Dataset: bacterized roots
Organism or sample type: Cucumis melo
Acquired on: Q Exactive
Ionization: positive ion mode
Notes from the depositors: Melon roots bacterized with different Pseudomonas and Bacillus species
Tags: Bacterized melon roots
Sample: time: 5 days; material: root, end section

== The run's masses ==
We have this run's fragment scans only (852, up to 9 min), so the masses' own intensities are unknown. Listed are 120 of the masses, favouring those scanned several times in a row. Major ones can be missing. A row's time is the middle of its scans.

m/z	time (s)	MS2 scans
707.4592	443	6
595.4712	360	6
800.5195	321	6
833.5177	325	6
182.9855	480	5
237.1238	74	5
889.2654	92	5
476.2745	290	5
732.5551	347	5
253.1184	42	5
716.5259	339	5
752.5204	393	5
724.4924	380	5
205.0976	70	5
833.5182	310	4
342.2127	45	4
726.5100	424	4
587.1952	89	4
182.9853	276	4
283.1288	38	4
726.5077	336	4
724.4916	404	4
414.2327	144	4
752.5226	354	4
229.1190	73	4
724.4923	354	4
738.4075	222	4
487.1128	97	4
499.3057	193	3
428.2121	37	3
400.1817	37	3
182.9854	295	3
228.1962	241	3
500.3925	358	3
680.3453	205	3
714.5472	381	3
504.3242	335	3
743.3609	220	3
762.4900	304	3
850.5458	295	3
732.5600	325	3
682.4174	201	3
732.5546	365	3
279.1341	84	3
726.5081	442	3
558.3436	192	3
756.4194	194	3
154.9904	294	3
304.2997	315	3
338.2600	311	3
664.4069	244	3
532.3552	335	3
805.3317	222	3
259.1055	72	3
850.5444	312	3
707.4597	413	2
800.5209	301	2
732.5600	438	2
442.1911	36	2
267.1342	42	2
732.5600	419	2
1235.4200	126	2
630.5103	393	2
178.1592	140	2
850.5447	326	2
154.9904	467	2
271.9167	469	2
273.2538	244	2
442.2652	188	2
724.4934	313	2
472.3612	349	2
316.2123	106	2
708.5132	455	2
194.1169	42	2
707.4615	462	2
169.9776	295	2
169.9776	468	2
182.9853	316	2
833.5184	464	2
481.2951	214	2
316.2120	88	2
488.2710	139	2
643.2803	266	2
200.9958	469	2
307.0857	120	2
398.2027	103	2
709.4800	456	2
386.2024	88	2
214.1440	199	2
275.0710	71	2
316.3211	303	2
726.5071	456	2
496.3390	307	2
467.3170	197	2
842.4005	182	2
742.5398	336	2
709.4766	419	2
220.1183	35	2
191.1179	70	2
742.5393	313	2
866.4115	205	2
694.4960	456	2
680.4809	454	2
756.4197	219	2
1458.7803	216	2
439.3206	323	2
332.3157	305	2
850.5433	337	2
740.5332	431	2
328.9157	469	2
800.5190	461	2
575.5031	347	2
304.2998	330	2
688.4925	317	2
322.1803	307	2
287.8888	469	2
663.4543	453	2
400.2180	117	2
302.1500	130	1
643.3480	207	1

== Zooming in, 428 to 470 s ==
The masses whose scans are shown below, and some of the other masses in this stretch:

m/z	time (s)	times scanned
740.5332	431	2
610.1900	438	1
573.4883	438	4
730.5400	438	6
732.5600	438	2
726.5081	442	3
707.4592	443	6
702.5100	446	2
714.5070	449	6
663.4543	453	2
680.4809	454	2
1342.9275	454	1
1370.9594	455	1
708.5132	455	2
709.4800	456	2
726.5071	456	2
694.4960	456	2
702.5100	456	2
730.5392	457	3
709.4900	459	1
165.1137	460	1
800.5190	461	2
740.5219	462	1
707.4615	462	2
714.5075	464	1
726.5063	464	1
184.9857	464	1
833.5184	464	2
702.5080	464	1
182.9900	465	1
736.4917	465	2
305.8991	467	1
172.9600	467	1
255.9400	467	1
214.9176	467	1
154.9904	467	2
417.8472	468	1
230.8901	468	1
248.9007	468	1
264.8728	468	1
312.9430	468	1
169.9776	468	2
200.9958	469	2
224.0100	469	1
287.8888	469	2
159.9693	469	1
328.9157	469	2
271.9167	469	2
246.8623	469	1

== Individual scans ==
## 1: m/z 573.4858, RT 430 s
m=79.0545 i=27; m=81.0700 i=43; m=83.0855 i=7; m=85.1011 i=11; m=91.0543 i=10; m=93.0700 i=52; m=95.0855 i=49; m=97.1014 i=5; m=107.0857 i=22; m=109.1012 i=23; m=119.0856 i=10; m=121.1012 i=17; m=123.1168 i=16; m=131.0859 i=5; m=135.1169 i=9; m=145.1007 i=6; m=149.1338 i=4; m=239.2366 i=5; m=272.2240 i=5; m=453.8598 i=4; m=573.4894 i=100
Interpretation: Tentative formulas, best first: C37H65O4+ 0.31; C32H65N2O6+ 0.23. By mass alone: 145.1007 C11H13+, 135.1169 C10H15+, 131.0859 C10H11+, 123.1168 C9H15+, 121.1012 C9H13+, 119.0856 C9H11+, 109.1012 C8H13+, 107.0857 C8H11+, 97.1014 C7H13+, 95.0855 C7H11+, 93.0700 C7H9+, 91.0543 C7H7+, 85.1011 C6H13+, 83.0855 C6H11+, 81.0700 C6H9+, 79.0545 C6H7+. Possible markers: 91.0543 (benzyl or tropylium).

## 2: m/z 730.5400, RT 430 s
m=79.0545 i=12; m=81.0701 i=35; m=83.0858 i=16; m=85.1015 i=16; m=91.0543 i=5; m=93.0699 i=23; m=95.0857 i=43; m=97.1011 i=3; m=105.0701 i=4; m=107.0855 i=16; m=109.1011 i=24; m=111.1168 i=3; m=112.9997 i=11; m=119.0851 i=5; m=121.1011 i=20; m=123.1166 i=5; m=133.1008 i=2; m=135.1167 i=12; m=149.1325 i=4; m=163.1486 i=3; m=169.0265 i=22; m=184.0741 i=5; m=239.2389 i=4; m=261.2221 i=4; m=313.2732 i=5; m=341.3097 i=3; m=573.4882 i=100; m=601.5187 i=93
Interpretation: Tentative composition C40H77NO8P+. (p = 0.55).
Peak assignments: 79.0545 C6H7+; 81.0701 C6H9+; 83.0858 C6H11+; 85.1015 C6H13+; 91.0543 C7H7+; 93.0699 C7H9+; 95.0857 C7H11+; 107.0855 C8H11+; 109.1011 C8H13+; 112.9997 CH6O4P+; 119.0851 C9H11+; 121.1011 C9H13+; 123.1166 C9H15+; 135.1167 C10H15+; 169.0265 C4H10O5P+; 184.0741 C5H15NO4P+; 261.2221 C18H29O+; 313.2732 C19H37O3+; 573.4882 C37H65O4+; 601.5187 C39H69O4+

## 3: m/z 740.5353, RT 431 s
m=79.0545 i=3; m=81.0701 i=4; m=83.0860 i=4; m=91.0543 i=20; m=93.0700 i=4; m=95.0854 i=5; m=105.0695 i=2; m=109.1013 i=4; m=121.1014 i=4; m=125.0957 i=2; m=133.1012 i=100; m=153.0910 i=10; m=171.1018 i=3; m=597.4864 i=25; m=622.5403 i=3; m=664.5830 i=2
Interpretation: By mass alone: 133.1012 C10H13+, 91.0543 C7H7+. Possible markers: 91.0543 (benzyl or tropylium).

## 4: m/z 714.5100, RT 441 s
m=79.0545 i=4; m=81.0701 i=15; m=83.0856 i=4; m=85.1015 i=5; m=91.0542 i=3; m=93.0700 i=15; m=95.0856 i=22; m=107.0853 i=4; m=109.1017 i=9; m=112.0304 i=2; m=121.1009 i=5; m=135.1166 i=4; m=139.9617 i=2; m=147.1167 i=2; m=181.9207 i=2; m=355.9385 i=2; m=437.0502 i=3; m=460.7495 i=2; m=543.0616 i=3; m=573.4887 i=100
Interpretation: PE 34:3, C39H72NO8P, [M+H]+; phosphatidylethanolamine by its class-specific fragments.
Peak assignments: 81.0701 C6H9+; 83.0856 C6H11+; 85.1015 C6H13+; 93.0700 C7H9+; 95.0856 C7H11+; 107.0853 C8H11+; 109.1017 C8H13+; 121.1009 C9H13+; 573.4887 C37H65O4+

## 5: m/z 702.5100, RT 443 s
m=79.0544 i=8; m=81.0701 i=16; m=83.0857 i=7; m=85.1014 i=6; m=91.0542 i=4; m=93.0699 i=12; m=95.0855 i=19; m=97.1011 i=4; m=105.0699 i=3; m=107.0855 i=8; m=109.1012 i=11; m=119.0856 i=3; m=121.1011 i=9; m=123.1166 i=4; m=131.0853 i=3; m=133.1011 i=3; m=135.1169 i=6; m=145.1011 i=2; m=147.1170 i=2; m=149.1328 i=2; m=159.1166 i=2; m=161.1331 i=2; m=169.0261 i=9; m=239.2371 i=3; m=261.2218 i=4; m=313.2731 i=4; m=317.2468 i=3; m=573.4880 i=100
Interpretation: The ion is C38H73NO8P+. (p = 0.99).
Peak assignments: 79.0544 C6H7+; 81.0701 C6H9+; 83.0857 C6H11+; 85.1014 C6H13+; 91.0542 C7H7+; 93.0699 C7H9+; 95.0855 C7H11+; 97.1011 C7H13+; 107.0855 C8H11+; 109.1012 C8H13+; 121.1011 C9H13+; 123.1166 C9H15+; 135.1169 C10H15+; 169.0261 C4H10O5P+; 313.2731 C19H37O3+; 573.4880 C37H65O4+

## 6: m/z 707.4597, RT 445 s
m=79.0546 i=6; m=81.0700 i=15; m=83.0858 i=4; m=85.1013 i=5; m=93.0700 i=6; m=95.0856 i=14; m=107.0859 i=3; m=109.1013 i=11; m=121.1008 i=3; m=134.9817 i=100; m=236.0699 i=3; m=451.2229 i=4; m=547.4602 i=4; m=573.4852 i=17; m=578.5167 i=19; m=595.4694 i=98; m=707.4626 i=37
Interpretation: C38H69NaO8P+; most likely C38H69O8P as [M+Na]+. No structure assigned. (p = 0.94).
Peak assignments: 79.0546 C6H7+; 81.0700 C6H9+; 83.0858 C6H11+; 85.1013 C6H13+; 93.0700 C7H9+; 95.0856 C7H11+; 109.1013 C8H13+; 134.9817 CH5NaO4P+; 451.2229 C22H37NaO6P+; 707.4626 C38H69NaO8P+ precursor

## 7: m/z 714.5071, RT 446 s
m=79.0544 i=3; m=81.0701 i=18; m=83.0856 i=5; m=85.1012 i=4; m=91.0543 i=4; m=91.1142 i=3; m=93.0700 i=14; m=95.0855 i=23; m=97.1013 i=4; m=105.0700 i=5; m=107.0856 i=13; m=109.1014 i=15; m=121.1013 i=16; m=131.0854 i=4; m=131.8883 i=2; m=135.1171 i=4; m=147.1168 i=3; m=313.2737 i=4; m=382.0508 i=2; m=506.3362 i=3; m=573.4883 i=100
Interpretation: [M+H]+ of PE 34:3, C39H72NO8P (rule-based lipid annotation).
Peak assignments: 81.0701 C6H9+; 83.0856 C6H11+; 93.0700 C7H9+; 95.0855 C7H11+; 105.0700 C8H9+; 107.0856 C8H11+; 109.1014 C8H13+; 121.1013 C9H13+; 131.0854 C10H11+; 313.2737 C19H37O3+; 573.4883 C37H65O4+

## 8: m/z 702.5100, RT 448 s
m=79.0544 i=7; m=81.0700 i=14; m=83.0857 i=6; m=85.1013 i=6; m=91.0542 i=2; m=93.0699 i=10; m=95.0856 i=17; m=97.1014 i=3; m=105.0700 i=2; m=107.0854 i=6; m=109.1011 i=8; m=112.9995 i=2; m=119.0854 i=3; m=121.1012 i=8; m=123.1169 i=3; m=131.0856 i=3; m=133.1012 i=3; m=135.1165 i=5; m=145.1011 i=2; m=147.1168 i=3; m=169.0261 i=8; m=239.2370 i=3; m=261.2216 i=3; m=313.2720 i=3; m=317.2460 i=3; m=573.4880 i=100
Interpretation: The ion is C38H73NO8P+. (p = 0.99).
Peak assignments: 79.0544 C6H7+; 81.0700 C6H9+; 83.0857 C6H11+; 85.1013 C6H13+; 93.0699 C7H9+; 95.0856 C7H11+; 107.0854 C8H11+; 109.1011 C8H13+; 121.1012 C9H13+; 135.1165 C10H15+; 169.0261 C4H10O5P+; 573.4880 C37H65O4+

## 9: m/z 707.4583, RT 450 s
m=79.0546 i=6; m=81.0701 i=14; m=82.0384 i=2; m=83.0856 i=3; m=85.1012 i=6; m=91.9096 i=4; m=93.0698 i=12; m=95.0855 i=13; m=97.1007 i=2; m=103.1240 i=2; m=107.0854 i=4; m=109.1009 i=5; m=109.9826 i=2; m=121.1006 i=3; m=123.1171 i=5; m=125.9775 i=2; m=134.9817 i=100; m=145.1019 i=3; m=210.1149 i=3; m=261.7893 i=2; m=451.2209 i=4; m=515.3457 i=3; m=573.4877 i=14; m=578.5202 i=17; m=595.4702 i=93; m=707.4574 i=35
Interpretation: C38H69NaO8P+; most likely C38H69O8P as [M+Na]+. No structure assigned. (p = 0.94).
Peak assignments: 79.0546 C6H7+; 81.0701 C6H9+; 85.1012 C6H13+; 93.0698 C7H9+; 95.0855 C7H11+; 107.0854 C8H11+; 109.1009 C8H13+; 123.1171 C9H15+; 134.9817 CH5NaO4P+; 707.4574 C38H69NaO8P+ precursor

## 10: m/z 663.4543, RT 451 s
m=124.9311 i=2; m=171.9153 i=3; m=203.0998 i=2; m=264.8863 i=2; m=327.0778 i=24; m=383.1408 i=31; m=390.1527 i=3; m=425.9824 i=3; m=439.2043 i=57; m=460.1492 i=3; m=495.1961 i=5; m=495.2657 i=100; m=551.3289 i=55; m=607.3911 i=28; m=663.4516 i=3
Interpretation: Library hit: Tris(2,4-di-tert-butylphenyl)phosphate; C42H63O4P; [M+H]+; c1c(C(C)(C)C)ccc(OP(=O)(Oc2ccc(C(C)(C)C)cc2C(C)(C)C)Oc2ccc(C(C)(C)C)cc2C(C)(C)C)c1C(C)(C)C.
Peak assignments: 383.1408 C22H24O4P+; 439.2043 C26H32O4P+; 495.2657 C30H40O4P+; 551.3289 C34H48O4P+; 607.3911 C38H56O4P+ (C4H8 lost); 663.4516 C42H64O4P+ precursor

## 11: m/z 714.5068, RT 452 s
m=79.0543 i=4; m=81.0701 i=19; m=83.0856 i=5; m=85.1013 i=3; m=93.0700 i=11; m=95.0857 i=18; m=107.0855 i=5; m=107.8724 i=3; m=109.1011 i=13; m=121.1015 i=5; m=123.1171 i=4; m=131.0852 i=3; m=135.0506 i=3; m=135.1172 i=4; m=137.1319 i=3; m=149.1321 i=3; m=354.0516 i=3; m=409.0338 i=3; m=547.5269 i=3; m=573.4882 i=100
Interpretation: Fragments are those of a phosphatidylethanolamine. Mass fits PE 34:3, C39H72NO8P, as [M+H]+.
Peak assignments: 79.0543 C6H7+; 81.0701 C6H9+; 83.0856 C6H11+; 93.0700 C7H9+; 95.0857 C7H11+; 107.0855 C8H11+; 109.1011 C8H13+; 121.1015 C9H13+; 123.1171 C9H15+; 135.1172 C10H15+; 573.4882 C37H65O4+

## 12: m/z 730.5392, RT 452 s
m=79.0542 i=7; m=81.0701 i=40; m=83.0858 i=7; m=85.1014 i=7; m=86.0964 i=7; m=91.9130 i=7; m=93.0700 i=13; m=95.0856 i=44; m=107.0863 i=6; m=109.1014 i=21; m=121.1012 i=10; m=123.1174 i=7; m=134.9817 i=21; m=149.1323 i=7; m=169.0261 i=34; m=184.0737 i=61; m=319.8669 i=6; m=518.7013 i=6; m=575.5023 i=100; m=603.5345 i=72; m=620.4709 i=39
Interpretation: PC 32:2, C40H76NO8P, [M+H]+; phosphatidylcholine by its class-specific fragments.
Peak assignments: 79.0542 C6H7+; 81.0701 C6H9+; 83.0858 C6H11+; 85.1014 C6H13+; 86.0964 C5H12N+; 93.0700 C7H9+; 95.0856 C7H11+; 107.0863 C8H11+; 109.1014 C8H13+; 121.1012 C9H13+; 123.1174 C9H15+; 149.1323 C11H17+; 169.0261 C4H10O5P+; 184.0737 C5H15NO4P+; 575.5023 C37H67O4+; 603.5345 C39H71O4+

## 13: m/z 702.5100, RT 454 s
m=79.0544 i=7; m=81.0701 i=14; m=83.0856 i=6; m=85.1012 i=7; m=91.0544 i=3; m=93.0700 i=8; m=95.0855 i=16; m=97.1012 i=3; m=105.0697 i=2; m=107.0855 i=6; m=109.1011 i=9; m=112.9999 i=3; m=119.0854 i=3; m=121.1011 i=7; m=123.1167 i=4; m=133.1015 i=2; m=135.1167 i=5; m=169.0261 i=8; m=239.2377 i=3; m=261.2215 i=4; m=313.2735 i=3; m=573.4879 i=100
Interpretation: The ion is C38H73NO8P+. (p = 0.99). Class: Glycerophospholipids.
Peak assignments: 79.0544 C6H7+; 81.0701 C6H9+; 83.0856 C6H11+; 85.1012 C6H13+; 93.0700 C7H9+; 95.0855 C7H11+; 107.0855 C8H11+; 109.1011 C8H13+; 121.1011 C9H13+; 123.1167 C9H15+; 135.1167 C10H15+; 169.0261 C4H10O5P+; 573.4879 C37H65O4+

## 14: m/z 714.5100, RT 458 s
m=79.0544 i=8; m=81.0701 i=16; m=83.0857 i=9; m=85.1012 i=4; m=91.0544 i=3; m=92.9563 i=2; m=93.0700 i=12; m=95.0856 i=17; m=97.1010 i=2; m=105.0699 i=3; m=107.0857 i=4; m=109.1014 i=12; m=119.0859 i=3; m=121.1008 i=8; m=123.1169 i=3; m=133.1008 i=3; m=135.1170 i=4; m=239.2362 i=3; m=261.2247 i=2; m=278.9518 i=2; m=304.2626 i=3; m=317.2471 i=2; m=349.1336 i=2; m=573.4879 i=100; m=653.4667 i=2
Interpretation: Level 3: PE 34:3 | C39H72NO8P | [M+H]+.
Peak assignments: 79.0544 C6H7+; 81.0701 C6H9+; 83.0857 C6H11+; 85.1012 C6H13+; 93.0700 C7H9+; 95.0856 C7H11+; 107.0857 C8H11+; 109.1014 C8H13+; 121.1008 C9H13+; 573.4879 C37H65O4+

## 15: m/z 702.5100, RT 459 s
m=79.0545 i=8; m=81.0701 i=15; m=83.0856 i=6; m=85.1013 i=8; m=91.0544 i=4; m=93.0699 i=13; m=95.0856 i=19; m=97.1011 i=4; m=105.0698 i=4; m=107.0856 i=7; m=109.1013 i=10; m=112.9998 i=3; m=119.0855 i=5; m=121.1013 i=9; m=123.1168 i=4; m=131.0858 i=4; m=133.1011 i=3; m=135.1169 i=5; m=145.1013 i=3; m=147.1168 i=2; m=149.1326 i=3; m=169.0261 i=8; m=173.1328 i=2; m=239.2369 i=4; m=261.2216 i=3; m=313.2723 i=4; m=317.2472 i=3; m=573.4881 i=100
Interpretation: The ion is C38H73NO8P+. (p = 0.99). Class: Glycerophospholipids.
Peak assignments: 79.0545 C6H7+; 81.0701 C6H9+; 83.0856 C6H11+; 85.1013 C6H13+; 91.0544 C7H7+; 93.0699 C7H9+; 95.0856 C7H11+; 105.0698 C8H9+; 107.0856 C8H11+; 109.1013 C8H13+; 119.0855 C9H11+; 121.1013 C9H13+; 123.1168 C9H15+; 135.1169 C10H15+; 169.0261 C4H10O5P+; 573.4881 C37H65O4+

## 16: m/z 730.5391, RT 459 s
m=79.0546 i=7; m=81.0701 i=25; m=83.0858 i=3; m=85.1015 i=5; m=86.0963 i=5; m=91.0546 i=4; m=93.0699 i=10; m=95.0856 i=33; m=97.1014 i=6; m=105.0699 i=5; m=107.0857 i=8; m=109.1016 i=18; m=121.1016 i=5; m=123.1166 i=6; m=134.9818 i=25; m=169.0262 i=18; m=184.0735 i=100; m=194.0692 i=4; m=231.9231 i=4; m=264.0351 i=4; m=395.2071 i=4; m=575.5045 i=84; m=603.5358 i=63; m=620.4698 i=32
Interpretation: Level 3: PC 32:2 | C40H76NO8P | [M+H]+.
Peak assignments: 79.0546 C6H7+; 81.0701 C6H9+; 85.1015 C6H13+; 86.0963 C5H12N+; 93.0699 C7H9+; 95.0856 C7H11+; 97.1014 C7H13+; 105.0699 C8H9+; 107.0857 C8H11+; 109.1016 C8H13+; 121.1016 C9H13+; 123.1166 C9H15+; 169.0262 C4H10O5P+; 184.0735 C5H15NO4P+; 575.5045 C37H67O4+; 603.5358 C39H71O4+

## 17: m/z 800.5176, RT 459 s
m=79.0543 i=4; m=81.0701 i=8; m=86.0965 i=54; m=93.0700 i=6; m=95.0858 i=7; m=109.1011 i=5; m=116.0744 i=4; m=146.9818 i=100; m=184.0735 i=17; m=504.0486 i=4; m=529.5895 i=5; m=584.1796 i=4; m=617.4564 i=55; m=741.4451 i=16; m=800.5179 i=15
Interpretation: C44H76NNaO8P+; most likely C44H76NO8P as [M+Na]+. No structure assigned. (p = 0.94).
Peak assignments: 79.0543 C6H7+; 81.0701 C6H9+; 86.0965 C5H12N+; 93.0700 C7H9+; 95.0858 C7H11+; 109.1011 C8H13+; 146.9818 C2H5NaO4P+; 741.4451 C41H67NaO8P+ (C3H9N lost); 800.5179 C44H76NNaO8P+ precursor

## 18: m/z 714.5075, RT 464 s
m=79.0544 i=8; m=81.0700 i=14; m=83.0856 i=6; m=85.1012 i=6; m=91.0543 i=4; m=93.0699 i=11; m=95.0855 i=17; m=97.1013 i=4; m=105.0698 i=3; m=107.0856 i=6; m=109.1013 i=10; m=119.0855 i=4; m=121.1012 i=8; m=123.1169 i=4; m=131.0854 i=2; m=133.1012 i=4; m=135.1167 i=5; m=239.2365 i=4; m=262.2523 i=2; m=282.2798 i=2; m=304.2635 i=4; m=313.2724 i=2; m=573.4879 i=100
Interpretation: Lipid: PE 34:3 (C39H72NO8P, [M+H]+). Only the total of carbons and double bonds is known.
Peak assignments: 79.0544 C6H7+; 81.0700 C6H9+; 83.0856 C6H11+; 85.1012 C6H13+; 93.0699 C7H9+; 95.0855 C7H11+; 107.0856 C8H11+; 109.1013 C8H13+; 121.1012 C9H13+; 135.1167 C10H15+; 304.2635 C20H34NO+; 573.4879 C37H65O4+

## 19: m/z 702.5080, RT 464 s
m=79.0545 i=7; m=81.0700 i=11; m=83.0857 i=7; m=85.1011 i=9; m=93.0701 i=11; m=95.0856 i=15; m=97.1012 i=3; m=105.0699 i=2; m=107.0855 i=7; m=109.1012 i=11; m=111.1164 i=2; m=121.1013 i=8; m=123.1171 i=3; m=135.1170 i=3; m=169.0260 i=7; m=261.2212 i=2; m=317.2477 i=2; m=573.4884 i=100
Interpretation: The ion is C38H73NO8P+. (p = 0.99).
Peak assignments: 79.0545 C6H7+; 81.0700 C6H9+; 83.0857 C6H11+; 85.1011 C6H13+; 93.0701 C7H9+; 95.0856 C7H11+; 107.0855 C8H11+; 109.1012 C8H13+; 121.1013 C9H13+; 169.0260 C4H10O5P+; 573.4884 C37H65O4+

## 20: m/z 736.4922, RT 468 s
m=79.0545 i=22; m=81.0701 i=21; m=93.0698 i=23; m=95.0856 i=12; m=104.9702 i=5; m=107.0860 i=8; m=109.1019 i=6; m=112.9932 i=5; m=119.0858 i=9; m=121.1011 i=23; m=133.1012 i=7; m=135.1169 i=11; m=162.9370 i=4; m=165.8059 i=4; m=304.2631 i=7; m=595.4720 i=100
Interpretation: Level 3: PE 36:6 | C41H70NO8P | [M+H]+. Sum composition; the individual chains are not resolved.
Peak assignments: 79.0545 C6H7+; 81.0701 C6H9+; 93.0698 C7H9+; 95.0856 C7H11+; 107.0860 C8H11+; 109.1019 C8H13+; 119.0858 C9H11+; 121.1011 C9H13+; 133.1012 C10H13+; 135.1169 C10H15+; 304.2631 C20H34NO+; 595.4720 C39H63O4+

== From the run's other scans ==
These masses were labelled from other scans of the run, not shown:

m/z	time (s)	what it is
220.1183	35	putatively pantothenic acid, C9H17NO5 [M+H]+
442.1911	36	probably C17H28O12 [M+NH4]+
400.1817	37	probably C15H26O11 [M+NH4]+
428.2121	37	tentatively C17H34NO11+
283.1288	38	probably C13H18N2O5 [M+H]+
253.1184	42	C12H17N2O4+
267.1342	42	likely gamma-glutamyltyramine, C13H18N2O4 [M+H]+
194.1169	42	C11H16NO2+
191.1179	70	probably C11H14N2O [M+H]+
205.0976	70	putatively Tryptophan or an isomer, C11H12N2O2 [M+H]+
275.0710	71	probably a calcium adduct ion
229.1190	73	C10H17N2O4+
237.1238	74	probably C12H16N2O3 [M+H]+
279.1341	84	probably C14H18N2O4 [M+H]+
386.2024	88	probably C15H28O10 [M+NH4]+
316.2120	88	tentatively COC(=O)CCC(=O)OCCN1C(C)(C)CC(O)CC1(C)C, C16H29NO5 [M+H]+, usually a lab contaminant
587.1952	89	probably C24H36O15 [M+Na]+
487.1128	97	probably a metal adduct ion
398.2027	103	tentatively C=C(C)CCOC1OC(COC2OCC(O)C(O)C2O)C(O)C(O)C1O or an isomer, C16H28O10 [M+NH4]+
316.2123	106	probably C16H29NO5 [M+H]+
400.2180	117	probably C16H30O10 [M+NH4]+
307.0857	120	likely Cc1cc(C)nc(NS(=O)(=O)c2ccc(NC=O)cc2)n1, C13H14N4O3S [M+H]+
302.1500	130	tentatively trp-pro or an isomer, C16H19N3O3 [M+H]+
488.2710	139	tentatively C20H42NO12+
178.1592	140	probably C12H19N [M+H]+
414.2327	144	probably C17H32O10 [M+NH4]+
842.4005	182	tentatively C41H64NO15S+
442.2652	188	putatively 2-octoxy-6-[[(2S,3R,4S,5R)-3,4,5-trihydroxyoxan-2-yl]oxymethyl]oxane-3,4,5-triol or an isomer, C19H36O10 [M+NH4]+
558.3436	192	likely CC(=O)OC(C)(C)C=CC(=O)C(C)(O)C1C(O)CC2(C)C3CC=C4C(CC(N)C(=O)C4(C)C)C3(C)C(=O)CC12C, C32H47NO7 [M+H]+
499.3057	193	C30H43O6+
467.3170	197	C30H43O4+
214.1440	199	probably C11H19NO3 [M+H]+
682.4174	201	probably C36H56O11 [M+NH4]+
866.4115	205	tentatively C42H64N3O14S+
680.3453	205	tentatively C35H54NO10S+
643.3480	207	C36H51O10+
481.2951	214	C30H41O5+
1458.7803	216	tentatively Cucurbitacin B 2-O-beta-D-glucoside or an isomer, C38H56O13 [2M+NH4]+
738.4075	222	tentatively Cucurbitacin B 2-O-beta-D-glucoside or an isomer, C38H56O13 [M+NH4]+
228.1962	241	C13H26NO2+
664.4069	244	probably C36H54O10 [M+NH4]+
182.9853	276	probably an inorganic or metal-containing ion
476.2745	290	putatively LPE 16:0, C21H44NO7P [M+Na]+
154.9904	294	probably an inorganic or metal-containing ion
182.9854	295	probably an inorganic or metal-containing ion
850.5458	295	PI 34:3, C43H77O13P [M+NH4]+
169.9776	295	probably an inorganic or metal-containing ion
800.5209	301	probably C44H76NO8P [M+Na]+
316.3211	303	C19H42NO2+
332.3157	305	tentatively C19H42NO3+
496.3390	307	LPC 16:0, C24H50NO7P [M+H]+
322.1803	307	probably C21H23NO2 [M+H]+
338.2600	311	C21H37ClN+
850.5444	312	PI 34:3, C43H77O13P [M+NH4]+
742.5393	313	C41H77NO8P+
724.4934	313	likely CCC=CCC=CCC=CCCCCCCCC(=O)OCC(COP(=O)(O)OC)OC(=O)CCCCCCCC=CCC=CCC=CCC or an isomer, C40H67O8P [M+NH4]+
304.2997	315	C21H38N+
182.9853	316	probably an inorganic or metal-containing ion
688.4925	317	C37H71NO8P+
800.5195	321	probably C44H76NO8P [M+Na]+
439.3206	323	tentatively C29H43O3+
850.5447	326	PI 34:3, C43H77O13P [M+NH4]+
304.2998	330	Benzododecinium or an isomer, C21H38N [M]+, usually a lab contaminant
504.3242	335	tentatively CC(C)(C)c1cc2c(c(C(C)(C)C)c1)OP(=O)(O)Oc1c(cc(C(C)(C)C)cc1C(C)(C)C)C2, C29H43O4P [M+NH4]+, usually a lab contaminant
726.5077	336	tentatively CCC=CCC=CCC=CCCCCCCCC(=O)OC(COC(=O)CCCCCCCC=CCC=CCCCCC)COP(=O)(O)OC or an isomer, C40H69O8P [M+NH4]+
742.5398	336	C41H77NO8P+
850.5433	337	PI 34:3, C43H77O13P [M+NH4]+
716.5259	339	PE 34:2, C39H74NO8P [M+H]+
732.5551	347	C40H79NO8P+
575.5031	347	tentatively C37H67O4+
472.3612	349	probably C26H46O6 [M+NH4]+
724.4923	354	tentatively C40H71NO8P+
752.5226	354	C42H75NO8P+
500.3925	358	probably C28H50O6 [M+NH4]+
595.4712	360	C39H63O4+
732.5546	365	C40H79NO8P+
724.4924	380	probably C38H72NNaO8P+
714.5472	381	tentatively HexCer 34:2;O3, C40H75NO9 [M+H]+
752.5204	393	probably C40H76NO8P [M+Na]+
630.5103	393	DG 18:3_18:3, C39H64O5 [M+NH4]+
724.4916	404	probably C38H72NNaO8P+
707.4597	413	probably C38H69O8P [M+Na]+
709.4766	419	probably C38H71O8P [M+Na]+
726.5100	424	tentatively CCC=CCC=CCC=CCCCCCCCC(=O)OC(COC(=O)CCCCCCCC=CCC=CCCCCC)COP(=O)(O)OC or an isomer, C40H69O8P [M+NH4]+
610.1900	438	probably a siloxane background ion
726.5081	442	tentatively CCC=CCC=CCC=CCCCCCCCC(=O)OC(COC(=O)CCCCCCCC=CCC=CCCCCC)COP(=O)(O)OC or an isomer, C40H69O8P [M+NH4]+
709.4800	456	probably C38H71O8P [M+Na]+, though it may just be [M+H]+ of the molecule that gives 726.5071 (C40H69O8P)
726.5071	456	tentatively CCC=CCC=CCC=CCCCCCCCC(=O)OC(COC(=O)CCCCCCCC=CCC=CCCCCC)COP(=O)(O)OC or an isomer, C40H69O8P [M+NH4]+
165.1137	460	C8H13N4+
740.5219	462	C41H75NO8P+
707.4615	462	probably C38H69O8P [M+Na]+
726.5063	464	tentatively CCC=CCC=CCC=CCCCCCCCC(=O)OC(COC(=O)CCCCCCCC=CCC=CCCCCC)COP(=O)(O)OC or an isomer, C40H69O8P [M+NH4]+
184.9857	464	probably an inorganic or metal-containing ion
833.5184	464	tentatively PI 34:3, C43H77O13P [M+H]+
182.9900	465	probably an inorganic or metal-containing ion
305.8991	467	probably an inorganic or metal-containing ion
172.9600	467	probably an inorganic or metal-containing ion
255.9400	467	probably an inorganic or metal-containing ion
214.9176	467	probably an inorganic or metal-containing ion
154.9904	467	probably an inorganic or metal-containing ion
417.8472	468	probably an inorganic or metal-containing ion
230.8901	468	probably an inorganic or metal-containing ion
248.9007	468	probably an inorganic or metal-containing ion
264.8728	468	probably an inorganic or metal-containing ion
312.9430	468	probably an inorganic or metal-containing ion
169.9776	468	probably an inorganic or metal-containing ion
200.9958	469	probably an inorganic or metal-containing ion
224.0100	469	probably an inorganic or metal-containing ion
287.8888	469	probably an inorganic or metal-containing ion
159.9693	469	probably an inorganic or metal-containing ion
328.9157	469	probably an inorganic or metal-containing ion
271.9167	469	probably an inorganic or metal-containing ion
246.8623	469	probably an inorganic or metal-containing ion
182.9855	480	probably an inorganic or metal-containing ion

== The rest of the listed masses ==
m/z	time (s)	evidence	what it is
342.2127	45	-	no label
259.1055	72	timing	probably [M+Na]+ of the molecule that gives 237.1238 (C12H16N2O3)
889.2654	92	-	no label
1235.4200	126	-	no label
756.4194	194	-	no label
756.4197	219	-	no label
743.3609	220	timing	probably [M+Na]+ of the molecule that gives 738.4075 (tentatively Cucurbitacin B 2-O-beta-D-glucoside or an isomer)
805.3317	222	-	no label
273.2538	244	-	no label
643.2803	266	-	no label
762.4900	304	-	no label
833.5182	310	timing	probably [M+H]+ of the molecule that gives 850.5444 (PI 34:3)
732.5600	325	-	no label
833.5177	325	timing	probably [M+H]+ of the molecule that gives 850.5447 (PI 34:3)
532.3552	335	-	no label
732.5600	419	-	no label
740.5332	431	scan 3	no label
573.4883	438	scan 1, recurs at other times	no label (perhaps background, or a peak's tail)
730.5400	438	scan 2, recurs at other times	tentatively C40H77NO8P+ (perhaps background, or a peak's tail)
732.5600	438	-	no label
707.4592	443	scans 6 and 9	probably C38H69O8P [M+Na]+
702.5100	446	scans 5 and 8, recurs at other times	C38H73NO8P+ (perhaps background, or a peak's tail)
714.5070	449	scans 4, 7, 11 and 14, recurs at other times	PE 34:3, C39H72NO8P [M+H]+ (perhaps background, or a peak's tail)
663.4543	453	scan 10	putatively Tris(2,4-di-tert-butylphenyl)phosphate, C42H63O4P [M+H]+, usually a lab contaminant
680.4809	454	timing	probably [M+NH4]+ of the molecule that gives 663.4543 (putatively Tris(2,4-di-tert-butylphenyl)phosphate), usually a lab contaminant
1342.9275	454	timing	probably [2M+NH4]+ of the molecule that gives 663.4543 (putatively Tris(2,4-di-tert-butylphenyl)phosphate), usually a lab contaminant
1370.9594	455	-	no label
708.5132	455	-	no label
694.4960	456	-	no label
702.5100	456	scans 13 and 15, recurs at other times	C38H73NO8P+ (perhaps background, or a peak's tail)
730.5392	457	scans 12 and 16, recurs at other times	PC 32:2, C40H76NO8P [M+H]+ (perhaps background, or a peak's tail)
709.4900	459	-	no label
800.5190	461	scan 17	probably C44H76NO8P [M+Na]+
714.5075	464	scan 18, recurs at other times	PE 34:3, C39H72NO8P [M+H]+ (perhaps background, or a peak's tail)
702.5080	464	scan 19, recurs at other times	C38H73NO8P+ (perhaps background, or a peak's tail)
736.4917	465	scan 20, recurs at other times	PE 36:6, C41H70NO8P [M+H]+ (perhaps background, or a peak's tail)

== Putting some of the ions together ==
- At 74 s, 2 masses probably come from one molecule, C12H16N2O3: 237.1238 [M+H]+ and 259.1055 [M+Na]+.
- At 222 s, 2 masses probably come from one molecule, tentatively Cucurbitacin B 2-O-beta-D-glucoside or an isomer (C38H56O13): 738.4075 [M+NH4]+ and 743.3609 [M+Na]+.
- At 312 s, 2 masses probably come from one molecule, PI 34:3 (C43H77O13P): 850.5444 [M+NH4]+ and 833.5182 [M+H]+.
- At 326 s, 2 masses probably come from one molecule, PI 34:3 (C43H77O13P): 850.5447 [M+NH4]+ and 833.5177 [M+H]+.
- At 453 s, 3 masses probably come from one molecule, putatively Tris(2,4-di-tert-butylphenyl)phosphate (C42H63O4P), usually a lab contaminant: 663.4543 [M+H]+, 680.4809 [M+NH4]+ and 1342.9275 [2M+NH4]+.